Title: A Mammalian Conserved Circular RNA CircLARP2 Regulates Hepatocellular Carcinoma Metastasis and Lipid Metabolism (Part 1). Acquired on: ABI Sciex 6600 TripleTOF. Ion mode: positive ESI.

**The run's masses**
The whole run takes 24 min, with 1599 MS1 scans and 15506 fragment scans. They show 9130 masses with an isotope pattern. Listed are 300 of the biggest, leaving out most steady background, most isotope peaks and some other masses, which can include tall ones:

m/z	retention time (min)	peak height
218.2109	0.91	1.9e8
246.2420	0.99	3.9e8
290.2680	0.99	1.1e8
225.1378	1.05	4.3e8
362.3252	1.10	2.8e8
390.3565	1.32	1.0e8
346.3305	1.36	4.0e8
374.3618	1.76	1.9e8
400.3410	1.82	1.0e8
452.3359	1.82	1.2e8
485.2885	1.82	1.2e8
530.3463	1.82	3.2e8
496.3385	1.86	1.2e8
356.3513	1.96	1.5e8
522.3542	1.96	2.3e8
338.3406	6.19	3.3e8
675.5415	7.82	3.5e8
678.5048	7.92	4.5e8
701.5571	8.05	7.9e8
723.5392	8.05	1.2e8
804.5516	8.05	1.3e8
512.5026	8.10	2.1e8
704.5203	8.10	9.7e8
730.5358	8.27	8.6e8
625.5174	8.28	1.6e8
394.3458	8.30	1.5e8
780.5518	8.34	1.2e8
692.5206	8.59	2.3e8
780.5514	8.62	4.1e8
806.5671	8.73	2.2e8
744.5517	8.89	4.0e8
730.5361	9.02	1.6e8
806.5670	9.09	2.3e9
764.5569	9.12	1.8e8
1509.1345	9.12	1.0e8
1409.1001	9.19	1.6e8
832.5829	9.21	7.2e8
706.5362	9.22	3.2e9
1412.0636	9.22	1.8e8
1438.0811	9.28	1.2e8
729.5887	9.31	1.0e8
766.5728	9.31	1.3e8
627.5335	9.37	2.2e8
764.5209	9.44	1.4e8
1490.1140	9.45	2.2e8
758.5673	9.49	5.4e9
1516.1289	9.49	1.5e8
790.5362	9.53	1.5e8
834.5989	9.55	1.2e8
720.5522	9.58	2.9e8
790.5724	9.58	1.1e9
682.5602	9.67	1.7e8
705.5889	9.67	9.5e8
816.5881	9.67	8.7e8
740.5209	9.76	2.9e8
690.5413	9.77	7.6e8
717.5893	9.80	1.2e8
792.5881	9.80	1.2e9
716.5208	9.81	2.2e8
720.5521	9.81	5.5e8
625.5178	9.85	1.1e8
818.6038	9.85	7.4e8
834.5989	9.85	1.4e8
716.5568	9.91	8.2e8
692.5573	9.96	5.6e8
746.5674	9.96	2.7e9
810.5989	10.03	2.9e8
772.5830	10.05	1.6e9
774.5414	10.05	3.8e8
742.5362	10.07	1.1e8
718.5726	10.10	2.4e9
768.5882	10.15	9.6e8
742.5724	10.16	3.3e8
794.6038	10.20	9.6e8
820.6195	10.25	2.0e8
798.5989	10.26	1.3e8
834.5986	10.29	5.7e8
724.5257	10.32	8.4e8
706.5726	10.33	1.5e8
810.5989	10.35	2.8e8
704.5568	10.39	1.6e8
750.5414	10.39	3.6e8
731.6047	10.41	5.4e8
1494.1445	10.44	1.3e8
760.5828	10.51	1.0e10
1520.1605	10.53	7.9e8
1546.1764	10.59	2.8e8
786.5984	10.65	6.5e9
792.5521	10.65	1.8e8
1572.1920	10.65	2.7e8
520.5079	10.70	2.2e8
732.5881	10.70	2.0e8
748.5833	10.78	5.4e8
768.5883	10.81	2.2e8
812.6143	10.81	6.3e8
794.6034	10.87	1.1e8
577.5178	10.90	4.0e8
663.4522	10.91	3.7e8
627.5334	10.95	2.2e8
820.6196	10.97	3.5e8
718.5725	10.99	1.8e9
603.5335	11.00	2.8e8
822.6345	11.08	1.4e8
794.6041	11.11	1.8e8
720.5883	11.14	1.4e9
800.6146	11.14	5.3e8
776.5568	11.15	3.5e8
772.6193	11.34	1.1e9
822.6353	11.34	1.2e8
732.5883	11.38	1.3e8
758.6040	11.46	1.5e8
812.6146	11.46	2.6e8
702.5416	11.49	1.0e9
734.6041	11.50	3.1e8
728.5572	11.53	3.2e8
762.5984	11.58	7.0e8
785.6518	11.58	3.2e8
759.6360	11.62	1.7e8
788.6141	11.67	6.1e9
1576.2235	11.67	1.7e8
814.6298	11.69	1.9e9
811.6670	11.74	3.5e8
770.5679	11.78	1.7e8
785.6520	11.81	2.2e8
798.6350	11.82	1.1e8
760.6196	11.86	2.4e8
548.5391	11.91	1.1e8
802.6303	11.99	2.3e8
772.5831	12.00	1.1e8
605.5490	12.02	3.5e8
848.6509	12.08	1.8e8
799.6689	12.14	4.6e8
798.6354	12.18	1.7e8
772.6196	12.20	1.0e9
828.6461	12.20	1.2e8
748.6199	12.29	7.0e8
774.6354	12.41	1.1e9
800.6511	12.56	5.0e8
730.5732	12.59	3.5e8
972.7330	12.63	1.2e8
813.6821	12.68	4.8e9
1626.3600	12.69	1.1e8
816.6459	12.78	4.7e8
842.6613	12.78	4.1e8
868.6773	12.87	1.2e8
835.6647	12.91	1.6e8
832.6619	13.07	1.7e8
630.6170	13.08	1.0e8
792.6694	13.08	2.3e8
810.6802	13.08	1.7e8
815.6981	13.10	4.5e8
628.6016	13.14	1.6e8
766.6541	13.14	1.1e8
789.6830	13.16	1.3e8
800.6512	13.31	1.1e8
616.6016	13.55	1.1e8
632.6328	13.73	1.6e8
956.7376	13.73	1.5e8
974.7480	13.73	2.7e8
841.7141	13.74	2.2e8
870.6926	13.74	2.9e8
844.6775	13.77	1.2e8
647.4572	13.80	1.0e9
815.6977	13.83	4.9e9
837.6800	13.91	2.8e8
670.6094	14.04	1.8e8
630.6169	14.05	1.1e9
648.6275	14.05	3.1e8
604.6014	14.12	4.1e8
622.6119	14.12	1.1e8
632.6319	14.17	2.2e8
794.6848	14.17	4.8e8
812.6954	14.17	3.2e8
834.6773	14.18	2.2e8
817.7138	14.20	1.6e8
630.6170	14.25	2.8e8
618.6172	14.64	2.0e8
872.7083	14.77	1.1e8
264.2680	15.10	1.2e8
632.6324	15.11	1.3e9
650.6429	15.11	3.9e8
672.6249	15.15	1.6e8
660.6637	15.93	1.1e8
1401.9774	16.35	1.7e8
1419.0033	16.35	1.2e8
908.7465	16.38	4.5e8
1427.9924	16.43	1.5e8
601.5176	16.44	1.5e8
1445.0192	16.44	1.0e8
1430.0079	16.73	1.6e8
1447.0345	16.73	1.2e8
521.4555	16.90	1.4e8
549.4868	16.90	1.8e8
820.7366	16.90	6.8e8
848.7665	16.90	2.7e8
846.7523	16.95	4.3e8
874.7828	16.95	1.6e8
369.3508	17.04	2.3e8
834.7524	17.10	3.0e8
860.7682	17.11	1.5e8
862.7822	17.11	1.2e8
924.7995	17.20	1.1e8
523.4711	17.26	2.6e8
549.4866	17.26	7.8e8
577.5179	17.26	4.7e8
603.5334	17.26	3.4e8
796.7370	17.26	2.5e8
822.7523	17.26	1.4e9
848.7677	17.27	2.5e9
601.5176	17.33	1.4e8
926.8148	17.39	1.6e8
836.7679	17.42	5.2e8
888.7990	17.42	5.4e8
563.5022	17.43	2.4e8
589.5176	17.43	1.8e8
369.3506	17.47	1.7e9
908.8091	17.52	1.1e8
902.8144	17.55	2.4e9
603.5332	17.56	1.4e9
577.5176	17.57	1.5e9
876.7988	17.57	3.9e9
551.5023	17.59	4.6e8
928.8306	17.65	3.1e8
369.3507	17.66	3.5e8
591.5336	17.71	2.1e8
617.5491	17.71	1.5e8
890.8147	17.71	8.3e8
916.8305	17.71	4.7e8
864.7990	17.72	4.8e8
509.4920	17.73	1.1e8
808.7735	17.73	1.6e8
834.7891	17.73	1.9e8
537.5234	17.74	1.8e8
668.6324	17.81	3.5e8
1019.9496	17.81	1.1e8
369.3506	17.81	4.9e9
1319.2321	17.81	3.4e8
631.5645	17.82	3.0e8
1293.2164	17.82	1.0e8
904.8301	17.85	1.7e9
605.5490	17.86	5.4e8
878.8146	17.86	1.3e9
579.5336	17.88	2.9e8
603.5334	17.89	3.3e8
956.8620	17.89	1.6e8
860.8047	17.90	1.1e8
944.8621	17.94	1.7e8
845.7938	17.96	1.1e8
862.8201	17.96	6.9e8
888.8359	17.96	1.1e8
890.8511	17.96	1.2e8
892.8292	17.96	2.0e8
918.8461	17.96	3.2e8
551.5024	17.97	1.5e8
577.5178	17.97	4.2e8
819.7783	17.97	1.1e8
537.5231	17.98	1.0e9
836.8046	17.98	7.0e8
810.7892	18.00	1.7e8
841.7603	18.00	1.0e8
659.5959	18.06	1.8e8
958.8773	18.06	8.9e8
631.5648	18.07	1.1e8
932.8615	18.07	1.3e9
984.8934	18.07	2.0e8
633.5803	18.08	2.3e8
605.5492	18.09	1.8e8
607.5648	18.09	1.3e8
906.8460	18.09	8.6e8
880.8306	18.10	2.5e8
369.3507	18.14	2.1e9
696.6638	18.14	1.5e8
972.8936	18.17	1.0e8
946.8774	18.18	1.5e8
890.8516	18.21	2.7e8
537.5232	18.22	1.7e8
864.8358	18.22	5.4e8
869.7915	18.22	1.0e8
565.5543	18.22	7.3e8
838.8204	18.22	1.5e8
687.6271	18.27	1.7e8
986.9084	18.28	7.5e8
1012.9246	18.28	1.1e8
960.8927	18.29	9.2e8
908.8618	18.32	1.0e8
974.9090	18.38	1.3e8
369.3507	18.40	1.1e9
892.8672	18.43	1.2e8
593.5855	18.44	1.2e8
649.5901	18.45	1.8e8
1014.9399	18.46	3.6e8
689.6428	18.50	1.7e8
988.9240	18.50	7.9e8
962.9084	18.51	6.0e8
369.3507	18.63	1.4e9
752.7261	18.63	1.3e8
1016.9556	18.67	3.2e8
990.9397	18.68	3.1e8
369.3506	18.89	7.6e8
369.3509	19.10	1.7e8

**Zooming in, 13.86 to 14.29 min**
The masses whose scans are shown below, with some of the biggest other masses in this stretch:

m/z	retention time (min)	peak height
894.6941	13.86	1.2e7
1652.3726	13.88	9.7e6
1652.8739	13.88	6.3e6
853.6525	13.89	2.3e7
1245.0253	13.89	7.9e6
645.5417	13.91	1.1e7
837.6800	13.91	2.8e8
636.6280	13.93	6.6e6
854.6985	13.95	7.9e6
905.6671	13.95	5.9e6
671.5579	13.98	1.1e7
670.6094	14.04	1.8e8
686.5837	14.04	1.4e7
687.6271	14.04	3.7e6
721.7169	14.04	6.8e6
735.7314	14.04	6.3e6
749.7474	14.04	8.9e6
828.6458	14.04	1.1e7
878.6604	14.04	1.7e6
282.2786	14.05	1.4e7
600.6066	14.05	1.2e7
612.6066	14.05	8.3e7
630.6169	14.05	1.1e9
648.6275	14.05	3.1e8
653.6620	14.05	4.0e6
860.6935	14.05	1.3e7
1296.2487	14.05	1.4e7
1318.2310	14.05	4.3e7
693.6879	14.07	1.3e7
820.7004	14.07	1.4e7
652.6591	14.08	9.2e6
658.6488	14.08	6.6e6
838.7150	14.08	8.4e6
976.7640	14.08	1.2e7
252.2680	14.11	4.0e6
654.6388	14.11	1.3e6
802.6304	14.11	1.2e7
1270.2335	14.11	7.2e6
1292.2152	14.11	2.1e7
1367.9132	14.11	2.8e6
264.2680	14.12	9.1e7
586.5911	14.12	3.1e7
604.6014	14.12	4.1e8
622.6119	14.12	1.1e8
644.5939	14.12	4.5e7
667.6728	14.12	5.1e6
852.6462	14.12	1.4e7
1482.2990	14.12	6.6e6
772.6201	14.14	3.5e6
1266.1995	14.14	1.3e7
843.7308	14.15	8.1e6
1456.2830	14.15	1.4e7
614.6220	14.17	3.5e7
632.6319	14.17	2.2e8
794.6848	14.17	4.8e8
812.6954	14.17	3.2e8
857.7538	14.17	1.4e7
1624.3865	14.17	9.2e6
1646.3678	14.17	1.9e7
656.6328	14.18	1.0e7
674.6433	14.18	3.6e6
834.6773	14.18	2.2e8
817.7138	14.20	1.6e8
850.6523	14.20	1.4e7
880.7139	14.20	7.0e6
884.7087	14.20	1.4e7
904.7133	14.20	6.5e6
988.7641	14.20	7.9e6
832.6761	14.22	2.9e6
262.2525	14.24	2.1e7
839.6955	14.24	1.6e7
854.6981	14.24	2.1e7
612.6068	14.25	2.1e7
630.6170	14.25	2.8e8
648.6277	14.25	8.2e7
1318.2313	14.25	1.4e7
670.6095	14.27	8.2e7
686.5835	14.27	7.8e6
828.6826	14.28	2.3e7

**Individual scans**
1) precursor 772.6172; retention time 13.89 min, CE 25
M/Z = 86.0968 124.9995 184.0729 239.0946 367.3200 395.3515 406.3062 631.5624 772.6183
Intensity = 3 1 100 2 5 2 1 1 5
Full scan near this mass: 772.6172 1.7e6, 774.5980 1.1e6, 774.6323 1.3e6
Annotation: [M+H]+ of PC O-36:2, C44H86NO7P (rule-based lipid annotation). Only the total of carbons and double bonds is known.
Annotated peaks: 184.0729 = C5H15NO4P+; 367.3200 = C23H43O3+; 772.6183 = precursor

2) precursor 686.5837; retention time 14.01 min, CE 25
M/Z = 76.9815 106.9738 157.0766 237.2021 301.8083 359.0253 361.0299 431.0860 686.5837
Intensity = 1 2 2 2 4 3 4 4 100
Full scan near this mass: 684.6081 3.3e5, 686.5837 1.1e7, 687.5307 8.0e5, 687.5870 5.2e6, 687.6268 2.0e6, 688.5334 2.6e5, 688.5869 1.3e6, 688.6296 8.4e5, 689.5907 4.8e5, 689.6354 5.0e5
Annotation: Composition C42H81KNO3+; not identified further. This ion alone may not settle the call.

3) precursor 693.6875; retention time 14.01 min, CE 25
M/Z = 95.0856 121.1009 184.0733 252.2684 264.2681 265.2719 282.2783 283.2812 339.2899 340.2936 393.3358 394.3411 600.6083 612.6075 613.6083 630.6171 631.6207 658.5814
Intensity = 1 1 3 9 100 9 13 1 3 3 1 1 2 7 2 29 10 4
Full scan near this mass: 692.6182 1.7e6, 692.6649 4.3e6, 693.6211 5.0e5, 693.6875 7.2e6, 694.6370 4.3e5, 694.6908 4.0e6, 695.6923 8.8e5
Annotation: Tentatively the lipid Cer 44:2;O2 (C44H85NO3, [M+NH4]+).
Annotated peaks: 252.2684 = C17H34N+; 264.2681 = C18H34N+; 612.6075 = C42H78NO+; 630.6171 = C42H80NO2+

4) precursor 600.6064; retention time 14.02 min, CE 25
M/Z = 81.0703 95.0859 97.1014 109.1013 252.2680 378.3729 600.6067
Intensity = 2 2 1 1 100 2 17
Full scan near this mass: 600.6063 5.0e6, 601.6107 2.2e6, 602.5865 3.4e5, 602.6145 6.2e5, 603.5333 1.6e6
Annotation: Level 4: C41H78NO+.
Annotated peaks: 252.2680 = C17H34N+; 600.6067 = precursor

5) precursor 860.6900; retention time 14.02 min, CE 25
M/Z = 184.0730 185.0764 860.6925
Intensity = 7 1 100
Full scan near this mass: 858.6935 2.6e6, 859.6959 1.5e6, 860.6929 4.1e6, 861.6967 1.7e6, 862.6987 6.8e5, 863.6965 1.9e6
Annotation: Best ion formula, uncertain: C52H95NO6P+. This ion alone may not settle the call.
Annotated peaks: 184.0730 = C5H15NO4P+; 860.6925 = precursor

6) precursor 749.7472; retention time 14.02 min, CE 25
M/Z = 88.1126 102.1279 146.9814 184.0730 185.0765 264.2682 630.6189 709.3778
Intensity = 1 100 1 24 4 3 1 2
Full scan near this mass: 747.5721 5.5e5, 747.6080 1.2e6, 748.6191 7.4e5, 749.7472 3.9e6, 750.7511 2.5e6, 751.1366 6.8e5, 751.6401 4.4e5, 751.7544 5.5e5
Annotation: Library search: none. Candidate ion formulas, none certain: C48H97N2O3+ 0.44. Fragments with one fitting formula: 102.1279 C6H16N+.

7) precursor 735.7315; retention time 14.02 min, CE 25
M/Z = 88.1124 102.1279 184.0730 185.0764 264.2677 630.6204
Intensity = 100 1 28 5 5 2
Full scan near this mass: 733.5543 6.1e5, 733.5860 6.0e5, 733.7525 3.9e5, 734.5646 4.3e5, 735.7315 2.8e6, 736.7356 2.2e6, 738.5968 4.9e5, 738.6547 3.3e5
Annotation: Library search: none. Candidate ion formulas, none certain: C47H95N2O3+ 0.20. Fragments with one fitting formula: 88.1124 C5H14N+.

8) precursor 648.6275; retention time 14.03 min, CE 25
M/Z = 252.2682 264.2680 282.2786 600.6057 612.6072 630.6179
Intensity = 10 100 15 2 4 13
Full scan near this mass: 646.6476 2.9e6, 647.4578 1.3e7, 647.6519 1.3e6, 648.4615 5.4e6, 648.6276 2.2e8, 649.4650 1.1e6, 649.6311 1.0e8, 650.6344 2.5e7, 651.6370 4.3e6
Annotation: Elutes with scan 2, and together they fit one molecule, C42H81NO3, as [M+K]+ there and [M+H]+ here. ceramide; Cer 18:1;O2/24:1; C42H81NO3; [M+H]+. Double-bond positions are not determined.
Annotated peaks: 252.2682 = C17H34N+; 264.2680 = C18H34N+; 282.2786 = C18H36NO+; 612.6072 = C42H78NO+ (2 H2O lost); 630.6179 = C42H80NO2+ (H2O lost)

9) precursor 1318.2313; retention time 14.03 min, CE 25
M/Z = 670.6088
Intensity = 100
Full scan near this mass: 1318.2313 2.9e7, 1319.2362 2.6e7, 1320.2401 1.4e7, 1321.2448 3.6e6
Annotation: Appears at about the same time as scan 8, and together they fit one molecule, C42H81NO3, as [M+H]+ there and [2M+Na]+ here. That would make the ion C84H162N2NaO6+.

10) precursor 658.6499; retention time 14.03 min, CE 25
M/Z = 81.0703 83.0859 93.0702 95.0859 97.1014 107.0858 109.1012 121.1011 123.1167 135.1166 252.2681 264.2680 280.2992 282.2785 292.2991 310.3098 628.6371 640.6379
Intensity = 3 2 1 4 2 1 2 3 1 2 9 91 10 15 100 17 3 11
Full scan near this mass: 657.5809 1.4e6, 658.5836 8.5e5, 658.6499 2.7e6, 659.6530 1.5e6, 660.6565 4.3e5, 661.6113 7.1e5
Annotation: Composition C44H84NO2+; not identified further.
Annotated peaks: 252.2681 = C17H34N+; 264.2680 = C18H34N+; 280.2992 = C19H38N+; 282.2785 = C18H36NO+; 292.2991 = C20H38N+; 310.3098 = C20H40NO+; 640.6379 = C44H82NO+ (H2O lost)

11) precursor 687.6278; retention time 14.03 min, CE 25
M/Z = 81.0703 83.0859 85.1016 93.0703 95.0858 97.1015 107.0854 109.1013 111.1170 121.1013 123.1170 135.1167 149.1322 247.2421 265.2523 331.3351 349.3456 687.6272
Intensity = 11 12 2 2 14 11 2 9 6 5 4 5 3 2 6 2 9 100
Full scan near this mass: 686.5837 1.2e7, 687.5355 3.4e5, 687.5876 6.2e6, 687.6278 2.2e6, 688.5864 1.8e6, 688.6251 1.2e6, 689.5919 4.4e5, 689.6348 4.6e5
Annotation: Ion C45H83O4+, likely [M+H-H2O]+ of C45H84O5; structure open.
Annotated peaks: 81.0703 = C6H9+; 83.0859 = C6H11+; 85.1016 = C6H13+; 93.0703 = C7H9+; 95.0858 = C7H11+; 97.1015 = C7H13+; 107.0854 = C8H11+; 109.1013 = C8H13+; 111.1170 = C8H15+; 121.1013 = C9H13+; 123.1170 = C9H15+; 135.1167 = C10H15+; 149.1322 = C11H17+; 247.2421 = C18H31+; 265.2523 = C18H33O+; 349.3456 = C24H45O+; 687.6272 = precursor

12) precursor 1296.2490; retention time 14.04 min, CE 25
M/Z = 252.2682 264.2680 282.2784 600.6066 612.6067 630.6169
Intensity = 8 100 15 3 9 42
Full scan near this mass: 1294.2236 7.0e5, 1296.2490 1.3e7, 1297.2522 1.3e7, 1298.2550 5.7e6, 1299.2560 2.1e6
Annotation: Elutes with scan 8, and together they fit one molecule, C42H81NO3, as [M+H]+ there and [2M+H]+ here. That would make the ion C84H163N2O6+.
Annotated peaks: 252.2682 = C17H34N+; 264.2680 = C18H34N+; 282.2784 = C18H36NO+

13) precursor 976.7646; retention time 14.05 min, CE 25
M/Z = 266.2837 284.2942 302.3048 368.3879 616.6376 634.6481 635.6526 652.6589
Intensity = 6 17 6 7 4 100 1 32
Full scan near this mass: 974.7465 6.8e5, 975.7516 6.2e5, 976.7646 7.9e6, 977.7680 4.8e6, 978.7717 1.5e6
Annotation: Tentatively the lipid Hex2Cer 42:0;O2 (C54H105NO13, [M+H]+).
Annotated peaks: 266.2837 = C18H36N+; 284.2942 = C18H38NO+; 302.3048 = C18H40NO2+; 368.3879 = C24H50NO+; 616.6376 = C42H82NO+; 634.6481 = C42H84NO2+; 652.6589 = C42H86NO3+

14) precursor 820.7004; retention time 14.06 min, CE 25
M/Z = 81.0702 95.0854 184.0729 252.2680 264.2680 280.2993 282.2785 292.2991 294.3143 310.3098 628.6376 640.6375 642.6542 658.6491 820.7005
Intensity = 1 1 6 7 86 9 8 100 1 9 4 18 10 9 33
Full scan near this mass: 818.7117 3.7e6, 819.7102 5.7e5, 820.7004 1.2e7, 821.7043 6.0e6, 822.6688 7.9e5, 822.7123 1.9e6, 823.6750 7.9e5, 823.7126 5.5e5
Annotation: Ion C50H94NO7+, likely [M+H-H2O]+ of C50H95NO8; structure open.
Annotated peaks: 252.2680 = C17H34N+; 264.2680 = C18H34N+; 280.2993 = C19H38N+; 282.2785 = C18H36NO+; 292.2991 = C20H38N+; 310.3098 = C20H40NO+; 642.6542 = C44H84NO+; 658.6491 = C44H84NO2+; 820.7005 = precursor

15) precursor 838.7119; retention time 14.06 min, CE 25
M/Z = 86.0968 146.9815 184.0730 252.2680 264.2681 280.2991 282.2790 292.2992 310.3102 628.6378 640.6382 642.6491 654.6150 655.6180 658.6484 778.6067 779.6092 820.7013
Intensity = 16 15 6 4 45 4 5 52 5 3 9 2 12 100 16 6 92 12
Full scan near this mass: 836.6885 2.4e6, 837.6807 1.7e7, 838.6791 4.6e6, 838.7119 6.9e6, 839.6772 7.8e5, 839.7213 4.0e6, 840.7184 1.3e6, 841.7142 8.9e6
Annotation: Level 3: HexCer 44:2;O2 | C50H95NO8 | [M+H]+. Sum composition; the individual chains are not resolved.
Annotated peaks: 252.2680 = C17H34N+; 264.2681 = C18H34N+; 282.2790 = C18H36NO+; 292.2992 = C20H38N+; 310.3102 = C20H40NO+; 640.6382 = C44H82NO+; 658.6484 = C44H84NO2+; 820.7013 = C50H94NO7+ (H2O lost)

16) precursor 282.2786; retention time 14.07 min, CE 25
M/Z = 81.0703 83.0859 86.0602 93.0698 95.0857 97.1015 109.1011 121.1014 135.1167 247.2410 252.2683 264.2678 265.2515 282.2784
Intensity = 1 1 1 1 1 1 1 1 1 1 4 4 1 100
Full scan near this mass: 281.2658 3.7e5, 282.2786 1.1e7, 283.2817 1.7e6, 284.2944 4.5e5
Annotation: Likely the lipid SPB 18:1;O2 (C18H37NO2, [M+H-H2O]+).
Annotated peaks: 81.0703 = C6H9+; 83.0859 = C6H11+; 86.0602 = C4H8NO+; 93.0698 = C7H9+; 95.0857 = C7H11+; 97.1015 = C7H13+; 109.1011 = C8H13+; 121.1014 = C9H13+; 135.1167 = C10H15+; 252.2683 = C17H34N+ (CH2O lost); 264.2678 = C18H34N+ (H2O lost); 282.2784 = precursor

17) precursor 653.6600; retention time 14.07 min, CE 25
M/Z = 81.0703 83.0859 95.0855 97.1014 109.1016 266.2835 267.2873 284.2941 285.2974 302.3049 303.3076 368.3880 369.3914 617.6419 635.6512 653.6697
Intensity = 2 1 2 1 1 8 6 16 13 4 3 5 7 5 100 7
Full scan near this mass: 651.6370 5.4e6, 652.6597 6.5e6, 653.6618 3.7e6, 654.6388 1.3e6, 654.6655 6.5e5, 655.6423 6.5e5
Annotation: Composition C42H86NO3+; not identified further. What was isolated is the M+1 isotope of that ion.

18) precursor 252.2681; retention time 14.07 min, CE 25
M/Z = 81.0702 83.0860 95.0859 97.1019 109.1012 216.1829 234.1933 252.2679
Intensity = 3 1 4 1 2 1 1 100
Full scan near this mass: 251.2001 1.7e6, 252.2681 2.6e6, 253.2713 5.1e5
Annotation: Composition C17H34N+; not identified further. May be an in-source fragment.
Annotated peaks: 81.0702 = C6H9+; 83.0860 = C6H11+; 95.0859 = C7H11+; 97.1019 = C7H13+; 109.1012 = C8H13+; 252.2679 = precursor

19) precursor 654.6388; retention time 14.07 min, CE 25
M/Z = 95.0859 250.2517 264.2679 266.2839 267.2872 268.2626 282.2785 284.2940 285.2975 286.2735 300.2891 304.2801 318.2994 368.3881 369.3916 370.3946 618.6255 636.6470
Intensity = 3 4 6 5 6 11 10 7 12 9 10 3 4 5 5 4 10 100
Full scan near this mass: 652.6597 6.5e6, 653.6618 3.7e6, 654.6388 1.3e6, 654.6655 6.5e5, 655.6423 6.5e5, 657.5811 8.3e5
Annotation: Composition C41H84NO4+; not identified further. This scan alone may not settle the call.

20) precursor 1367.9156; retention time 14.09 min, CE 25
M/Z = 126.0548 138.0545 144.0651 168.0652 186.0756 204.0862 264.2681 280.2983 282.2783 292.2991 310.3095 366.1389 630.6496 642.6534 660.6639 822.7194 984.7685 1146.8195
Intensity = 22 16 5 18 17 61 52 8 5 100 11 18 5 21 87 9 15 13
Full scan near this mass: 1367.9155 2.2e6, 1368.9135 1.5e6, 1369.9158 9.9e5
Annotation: Tentatively CCCCCCCCCCCCCC=CC(O)C(COC1OC(CO)C(OC2OC(CO)C(OC3OC(CO)C(OC4OC(CO)C(O)C(O)C4O)C(O)C3NC(C)=O)C(O)C2O)C(O)C1O)NC(=O)CCCCCCCCCCCCCCCCCCCCCCCCC or a related isomer (C70H130N2O23, [M+H]+).
Annotated peaks: 126.0548 = C6H8NO2+; 138.0545 = C7H8NO2+; 144.0651 = C6H10NO3+; 168.0652 = C8H10NO3+; 186.0756 = C8H12NO4+; 204.0862 = C8H14NO5+; 264.2681 = C18H34N+; 292.2991 = C20H38N+; 366.1389 = C14H24NO10+

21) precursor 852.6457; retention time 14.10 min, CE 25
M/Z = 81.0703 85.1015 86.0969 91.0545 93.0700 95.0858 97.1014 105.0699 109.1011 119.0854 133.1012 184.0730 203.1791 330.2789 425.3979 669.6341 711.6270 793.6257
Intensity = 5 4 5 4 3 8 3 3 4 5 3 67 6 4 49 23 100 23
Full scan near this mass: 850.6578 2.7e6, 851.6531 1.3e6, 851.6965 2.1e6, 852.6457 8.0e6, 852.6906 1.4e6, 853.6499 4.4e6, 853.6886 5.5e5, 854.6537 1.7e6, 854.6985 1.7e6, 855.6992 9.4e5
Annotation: Composition C49H91NO8P+; not identified further.
Annotated peaks: 81.0703 = C6H9+; 85.1015 = C6H13+; 86.0969 = C5H12N+; 91.0545 = C7H7+; 95.0858 = C7H11+; 119.0854 = C9H11+; 184.0730 = C5H15NO4P+; 203.1791 = C15H23+; 425.3979 = C27H53O3+; 711.6270 = C47H83O4+

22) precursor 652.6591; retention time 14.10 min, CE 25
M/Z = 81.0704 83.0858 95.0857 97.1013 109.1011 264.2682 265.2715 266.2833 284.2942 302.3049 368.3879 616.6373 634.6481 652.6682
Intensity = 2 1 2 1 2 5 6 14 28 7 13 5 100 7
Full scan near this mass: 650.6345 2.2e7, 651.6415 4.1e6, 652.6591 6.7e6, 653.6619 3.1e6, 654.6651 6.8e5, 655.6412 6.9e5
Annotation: Comes out with scan 13, which has this ion among its fragments, so it may be a piece broken off in the ion source. From this scan alone: Composition C42H86NO3+; not identified further. Likely class: Sphingolipids.
Annotated peaks: 264.2682 = C18H34N+; 284.2942 = C18H38NO+; 302.3049 = C18H40NO2+; 368.3879 = C24H50NO+; 634.6481 = C42H84NO2+ (H2O lost); 652.6682 = precursor

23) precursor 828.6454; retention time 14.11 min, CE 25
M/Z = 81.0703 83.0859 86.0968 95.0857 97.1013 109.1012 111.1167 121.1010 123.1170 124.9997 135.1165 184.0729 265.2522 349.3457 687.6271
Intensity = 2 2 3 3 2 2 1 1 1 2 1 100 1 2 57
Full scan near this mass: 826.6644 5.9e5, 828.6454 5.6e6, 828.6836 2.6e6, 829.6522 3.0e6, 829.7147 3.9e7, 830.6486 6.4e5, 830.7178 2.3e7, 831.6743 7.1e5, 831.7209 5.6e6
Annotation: Composition C47H91NO8P+; not identified further.
Annotated peaks: 184.0729 = C5H15NO4P+; 687.6271 = C45H83O4+

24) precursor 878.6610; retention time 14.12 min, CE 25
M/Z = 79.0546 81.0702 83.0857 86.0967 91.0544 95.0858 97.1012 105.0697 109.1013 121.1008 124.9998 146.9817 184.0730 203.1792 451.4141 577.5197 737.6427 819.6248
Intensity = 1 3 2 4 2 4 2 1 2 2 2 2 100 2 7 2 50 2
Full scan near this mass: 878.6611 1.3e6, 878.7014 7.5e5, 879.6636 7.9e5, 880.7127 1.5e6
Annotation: Composition C51H93NO8P+; not identified further.
Annotated peaks: 86.0967 = C5H12N+; 184.0730 = C5H15NO4P+; 451.4141 = C29H55O3+

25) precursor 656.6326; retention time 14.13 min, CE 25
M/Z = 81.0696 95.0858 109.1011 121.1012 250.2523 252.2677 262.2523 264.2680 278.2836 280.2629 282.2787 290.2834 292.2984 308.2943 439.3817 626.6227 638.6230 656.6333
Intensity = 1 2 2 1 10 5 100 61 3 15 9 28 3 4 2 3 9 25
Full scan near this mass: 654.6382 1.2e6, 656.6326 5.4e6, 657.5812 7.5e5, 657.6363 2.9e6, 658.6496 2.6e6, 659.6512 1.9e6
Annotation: Composition C44H82NO2+; not identified further.
Annotated peaks: 250.2523 = C17H32N+; 262.2523 = C18H32N+; 264.2680 = C18H34N+; 280.2629 = C18H34NO+; 282.2787 = C18H36NO+; 290.2834 = C20H36N+; 308.2943 = C20H38NO+; 638.6230 = C44H80NO+ (H2O lost); 656.6333 = precursor

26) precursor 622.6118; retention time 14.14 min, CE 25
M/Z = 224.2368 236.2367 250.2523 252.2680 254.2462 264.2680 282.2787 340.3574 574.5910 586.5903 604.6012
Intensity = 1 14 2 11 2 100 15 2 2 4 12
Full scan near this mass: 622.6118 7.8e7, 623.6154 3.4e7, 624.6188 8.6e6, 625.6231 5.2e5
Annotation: Level 3: Cer 18:1;O2/22:0 | C40H79NO3 | [M+H]+.
Annotated peaks: 236.2367 = C16H30N+; 252.2680 = C17H34N+; 264.2680 = C18H34N+; 282.2787 = C18H36NO+; 604.6012 = C40H78NO2+ (H2O lost)

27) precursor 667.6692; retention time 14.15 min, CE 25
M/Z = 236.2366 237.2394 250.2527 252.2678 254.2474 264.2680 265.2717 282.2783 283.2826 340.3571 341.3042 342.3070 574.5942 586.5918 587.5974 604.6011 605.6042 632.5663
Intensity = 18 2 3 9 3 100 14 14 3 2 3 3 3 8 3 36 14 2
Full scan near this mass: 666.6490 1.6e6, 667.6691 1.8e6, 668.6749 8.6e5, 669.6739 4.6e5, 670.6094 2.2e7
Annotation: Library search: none. Candidate ion formulas, none certain: C42H87N2O3+ 0.60. Top candidate: [M+H]+ of C42H86N2O3. If C42H87N2O3+: peaks explained: 604.6011 C40H78NO2+, 586.5918 C40H76NO+, 264.2680 C18H34N+, 252.2678 C17H34N+, 236.2366 C16H30N+.

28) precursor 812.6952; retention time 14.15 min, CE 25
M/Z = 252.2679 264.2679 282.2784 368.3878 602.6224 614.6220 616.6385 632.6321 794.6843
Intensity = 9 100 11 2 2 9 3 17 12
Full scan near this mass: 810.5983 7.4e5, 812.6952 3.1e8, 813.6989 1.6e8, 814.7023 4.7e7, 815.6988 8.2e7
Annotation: The fragments point to hexosylceramide: HexCer 18:1;O2/24:0, C48H93NO8, [M+H]+.
Annotated peaks: 252.2679 = C17H34N+; 264.2679 = C18H34N+; 282.2784 = C18H36NO+; 614.6220 = C42H80NO+

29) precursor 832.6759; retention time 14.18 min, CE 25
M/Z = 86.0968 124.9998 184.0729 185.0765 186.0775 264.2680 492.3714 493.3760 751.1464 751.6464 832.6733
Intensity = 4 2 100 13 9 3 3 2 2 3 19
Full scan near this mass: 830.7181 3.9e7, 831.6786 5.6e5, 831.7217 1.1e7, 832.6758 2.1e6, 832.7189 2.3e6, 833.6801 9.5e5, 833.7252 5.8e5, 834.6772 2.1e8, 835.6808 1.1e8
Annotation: Lipid PC 39:0 (C47H94NO8P, [M+H]+); chains and positions are not fixed.
Annotated peaks: 184.0729 = C5H15NO4P+; 832.6733 = precursor

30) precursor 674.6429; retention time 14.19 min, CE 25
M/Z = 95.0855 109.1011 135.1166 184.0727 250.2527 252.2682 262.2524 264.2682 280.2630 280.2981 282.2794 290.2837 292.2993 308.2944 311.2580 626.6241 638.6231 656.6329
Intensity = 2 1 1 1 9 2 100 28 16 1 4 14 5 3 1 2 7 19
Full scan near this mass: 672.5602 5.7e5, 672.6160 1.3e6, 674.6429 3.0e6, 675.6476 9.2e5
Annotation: Tentatively the lipid Cer 44:3;O2 (C44H83NO3, [M+H]+).
Annotated peaks: 250.2527 = C17H32N+; 262.2524 = C18H32N+; 264.2682 = C18H34N+; 280.2630 = C18H34NO+; 290.2837 = C20H36N+; 292.2993 = C20H38N+; 638.6231 = C44H80NO+ (2 H2O lost); 656.6329 = C44H82NO2+ (H2O lost)

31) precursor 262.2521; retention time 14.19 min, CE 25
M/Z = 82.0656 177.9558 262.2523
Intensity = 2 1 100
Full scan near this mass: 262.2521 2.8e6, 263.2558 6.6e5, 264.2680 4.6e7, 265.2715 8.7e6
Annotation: Composition C18H32N+; not identified further.
Annotated peaks: 82.0656 = C5H8N+; 262.2523 = precursor

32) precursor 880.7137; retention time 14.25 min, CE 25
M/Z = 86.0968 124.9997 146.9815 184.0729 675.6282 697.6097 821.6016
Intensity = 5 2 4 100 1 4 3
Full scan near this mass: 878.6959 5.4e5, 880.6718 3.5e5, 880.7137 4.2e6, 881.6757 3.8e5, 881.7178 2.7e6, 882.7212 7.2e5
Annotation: Lipid PC O-44:4 (C52H98NO7P, [M+H]+); chains and positions are not fixed.
Annotated peaks: 86.0968 = C5H12N+; 184.0729 = C5H15NO4P+

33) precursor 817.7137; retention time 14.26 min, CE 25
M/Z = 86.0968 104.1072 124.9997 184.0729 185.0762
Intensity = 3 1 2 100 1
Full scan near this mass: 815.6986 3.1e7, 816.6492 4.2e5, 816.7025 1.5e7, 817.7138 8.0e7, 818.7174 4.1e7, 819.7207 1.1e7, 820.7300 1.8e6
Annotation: Fragments are those of a sphingomyelin. Mass fits SM 42:0;O2, C47H97N2O6P, as [M+H]+.
Annotated peaks: 184.0729 = C5H15NO4P+

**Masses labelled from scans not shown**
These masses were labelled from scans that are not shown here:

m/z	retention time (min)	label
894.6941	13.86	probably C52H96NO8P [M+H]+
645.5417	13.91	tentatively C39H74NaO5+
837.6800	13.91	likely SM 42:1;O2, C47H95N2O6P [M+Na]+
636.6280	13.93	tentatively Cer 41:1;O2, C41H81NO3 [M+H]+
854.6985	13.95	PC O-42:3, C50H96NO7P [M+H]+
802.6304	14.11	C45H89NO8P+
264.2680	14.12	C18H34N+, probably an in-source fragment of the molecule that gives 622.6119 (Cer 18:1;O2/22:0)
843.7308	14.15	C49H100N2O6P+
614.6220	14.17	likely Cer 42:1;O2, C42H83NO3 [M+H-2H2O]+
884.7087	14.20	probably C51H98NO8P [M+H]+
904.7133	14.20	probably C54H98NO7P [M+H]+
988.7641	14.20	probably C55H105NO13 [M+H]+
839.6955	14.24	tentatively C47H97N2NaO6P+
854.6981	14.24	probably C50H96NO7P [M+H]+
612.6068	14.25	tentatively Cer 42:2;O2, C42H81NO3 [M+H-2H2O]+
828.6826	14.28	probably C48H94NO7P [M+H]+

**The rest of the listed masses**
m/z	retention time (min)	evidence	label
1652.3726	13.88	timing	probably [2M+Na]+ of the molecule that gives 837.6800 (likely SM 42:1;O2)
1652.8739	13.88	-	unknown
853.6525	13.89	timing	probably [M+K]+ of the molecule that gives 837.6800 (likely SM 42:1;O2)
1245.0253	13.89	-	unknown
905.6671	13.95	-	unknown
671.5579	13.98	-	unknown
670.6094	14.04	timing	probably [M+Na]+ of the molecule that gives 648.6275 (Cer 18:1;O2/24:1)
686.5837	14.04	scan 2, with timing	probably [M+K]+ of the molecule that gives 648.6275 (Cer 18:1;O2/24:1)
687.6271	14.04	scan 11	probably C45H84O5 [M+H-H2O]+
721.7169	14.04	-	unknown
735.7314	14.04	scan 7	unknown
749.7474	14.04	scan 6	unknown
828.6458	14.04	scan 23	C47H91NO8P+
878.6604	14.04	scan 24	C51H93NO8P+
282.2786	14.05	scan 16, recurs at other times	likely SPB 18:1;O2, C18H37NO2 [M+H-H2O]+ (perhaps background, or a peak's tail)
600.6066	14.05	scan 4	C41H78NO+
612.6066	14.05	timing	probably [M+H-2H2O]+ of the molecule that gives 648.6275 (Cer 18:1;O2/24:1)
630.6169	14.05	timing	probably [M+H-H2O]+ of the molecule that gives 648.6275 (Cer 18:1;O2/24:1)
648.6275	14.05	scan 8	Cer 18:1;O2/24:1, C42H81NO3 [M+H]+
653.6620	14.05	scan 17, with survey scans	probably an isotope peak of 652.6591
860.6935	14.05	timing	probably [M+Na]+ of the molecule that gives 838.7150 (HexCer 44:2;O2)
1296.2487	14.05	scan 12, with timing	probably [2M+H]+ of the molecule that gives 648.6275 (Cer 18:1;O2/24:1)
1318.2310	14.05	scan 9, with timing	probably [2M+Na]+ of the molecule that gives 648.6275 (Cer 18:1;O2/24:1)
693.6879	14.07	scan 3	tentatively Cer 44:2;O2, C44H85NO3 [M+NH4]+
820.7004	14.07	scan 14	probably C50H95NO8 [M+H-H2O]+
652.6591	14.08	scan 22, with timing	C42H86NO3+, probably an in-source fragment of the molecule that gives 976.7640 (tentatively Hex2Cer 42:0;O2)
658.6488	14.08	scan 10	C44H84NO2+
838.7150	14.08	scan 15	HexCer 44:2;O2, C50H95NO8 [M+H]+
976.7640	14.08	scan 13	tentatively Hex2Cer 42:0;O2, C54H105NO13 [M+H]+
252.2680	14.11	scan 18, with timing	C17H34N+, probably an in-source fragment of the molecule that gives 622.6119 (Cer 18:1;O2/22:0)
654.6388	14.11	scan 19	probably C41H84NO4+
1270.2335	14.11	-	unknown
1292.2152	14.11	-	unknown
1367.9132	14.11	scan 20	tentatively CCCCCCCCCCCCCC=CC(O)C(COC1OC(CO)C(OC2OC(CO)C(OC3OC(CO)C(OC4OC(CO)C(O)C(O)C4O)C(O)C3NC(C)=O)C(O)C2O)C(O)C1O)NC(=O)CCCCCCCCCCCCCCCCCCCCCCCCC or an isomer, C70H130N2O23 [M+H]+
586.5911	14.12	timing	probably [M+H-2H2O]+ of the molecule that gives 622.6119 (Cer 18:1;O2/22:0)
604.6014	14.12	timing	probably [M+H-H2O]+ of the molecule that gives 622.6119 (Cer 18:1;O2/22:0)
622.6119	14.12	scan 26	Cer 18:1;O2/22:0, C40H79NO3 [M+H]+
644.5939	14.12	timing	probably [M+Na]+ of the molecule that gives 622.6119 (Cer 18:1;O2/22:0)
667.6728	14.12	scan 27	unknown
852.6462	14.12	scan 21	C49H91NO8P+
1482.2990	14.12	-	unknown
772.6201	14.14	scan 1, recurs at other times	PC O-36:2, C44H86NO7P [M+H]+ (perhaps background, or a peak's tail)
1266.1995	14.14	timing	probably [2M+Na]+ of the molecule that gives 622.6119 (Cer 18:1;O2/22:0)
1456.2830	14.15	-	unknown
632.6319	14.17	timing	probably [M+H-H2O]+ of the molecule that gives 614.6220 (likely Cer 42:1;O2)
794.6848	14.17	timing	probably [M+H-H2O]+ of the molecule that gives 812.6954 (HexCer 18:1;O2/24:0)
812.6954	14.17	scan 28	HexCer 18:1;O2/24:0, C48H93NO8 [M+H]+
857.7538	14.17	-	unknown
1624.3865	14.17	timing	probably [2M+H]+ of the molecule that gives 812.6954 (HexCer 18:1;O2/24:0)
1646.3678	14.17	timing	probably [2M+Na]+ of the molecule that gives 812.6954 (HexCer 18:1;O2/24:0)
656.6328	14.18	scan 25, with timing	probably [M+H-H2O]+ of the molecule that gives 674.6433 (tentatively Cer 44:3;O2)
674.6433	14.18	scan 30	tentatively Cer 44:3;O2, C44H83NO3 [M+H]+
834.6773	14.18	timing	probably [M+Na]+ of the molecule that gives 812.6954 (HexCer 18:1;O2/24:0)
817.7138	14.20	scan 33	SM 42:0;O2, C47H97N2O6P [M+H]+
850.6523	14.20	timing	probably [M+K]+ of the molecule that gives 812.6954 (HexCer 18:1;O2/24:0)
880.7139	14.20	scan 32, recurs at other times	PC O-44:4, C52H98NO7P [M+H]+ (perhaps background, or a peak's tail)
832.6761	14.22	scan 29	PC 39:0, C47H94NO8P [M+H]+
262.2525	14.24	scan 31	C18H32N+
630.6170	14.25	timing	probably [M+H-H2O]+ of the molecule that gives 612.6068 (tentatively Cer 42:2;O2)
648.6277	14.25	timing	probably [M+H]+ of the molecule that gives 612.6068 (tentatively Cer 42:2;O2)
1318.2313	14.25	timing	probably [2M+Na]+ of the molecule that gives 612.6068 (tentatively Cer 42:2;O2)
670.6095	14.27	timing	probably [M+Na]+ of the molecule that gives 612.6068 (tentatively Cer 42:2;O2)
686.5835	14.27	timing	probably [M+K]+ of the molecule that gives 612.6068 (tentatively Cer 42:2;O2)

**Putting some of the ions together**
- At 13.91 min, 3 masses probably come from one molecule, likely SM 42:1;O2 (C47H95N2O6P): 837.6800 [M+Na]+, 853.6525 [M+K]+ and 1652.3726 [2M+Na]+.
- At 14.05 min, 7 masses probably come from one molecule, Cer 18:1;O2/24:1 (C42H81NO3): 648.6275 [M+H]+, 670.6094 [M+Na]+, 686.5837 [M+K]+, 630.6169 [M+H-H2O]+, 612.6066 [M+H-2H2O]+, 1296.2487 [2M+H]+ and 1318.2310 [2M+Na]+.
- At 14.08 min, 2 masses probably come from one molecule, HexCer 44:2;O2 (C50H95NO8): 838.7150 [M+H]+ and 860.6935 [M+Na]+.
- At 14.08 min, 2 masses probably come from one molecule, tentatively Hex2Cer 42:0;O2 (C54H105NO13): 976.7640 [M+H]+ and 652.6591 fragment.
- At 14.12 min, 7 masses probably come from one molecule, Cer 18:1;O2/22:0 (C40H79NO3): 622.6119 [M+H]+, 644.5939 [M+Na]+, 604.6014 [M+H-H2O]+, 586.5911 [M+H-2H2O]+, 1266.1995 [2M+Na]+, 252.2680 fragment and 264.2680 fragment.
- At 14.17 min, 6 masses probably come from one molecule, HexCer 18:1;O2/24:0 (C48H93NO8): 812.6954 [M+H]+, 834.6773 [M+Na]+, 850.6523 [M+K]+, 794.6848 [M+H-H2O]+, 1624.3865 [2M+H]+ and 1646.3678 [2M+Na]+.
- At 14.17 min, 2 masses probably come from one molecule, likely Cer 42:1;O2 (C42H83NO3): 614.6220 [M+H-2H2O]+ and 632.6319 [M+H-H2O]+.
- At 14.18 min, 2 masses probably come from one molecule, tentatively Cer 44:3;O2 (C44H83NO3): 674.6433 [M+H]+ and 656.6328 [M+H-H2O]+.
- At 14.25 min, 6 masses probably come from one molecule, tentatively Cer 42:2;O2 (C42H81NO3): 612.6068 [M+H-2H2O]+, 648.6277 [M+H]+, 670.6095 [M+Na]+, 686.5835 [M+K]+, 630.6170 [M+H-H2O]+ and 1318.2313 [2M+Na]+.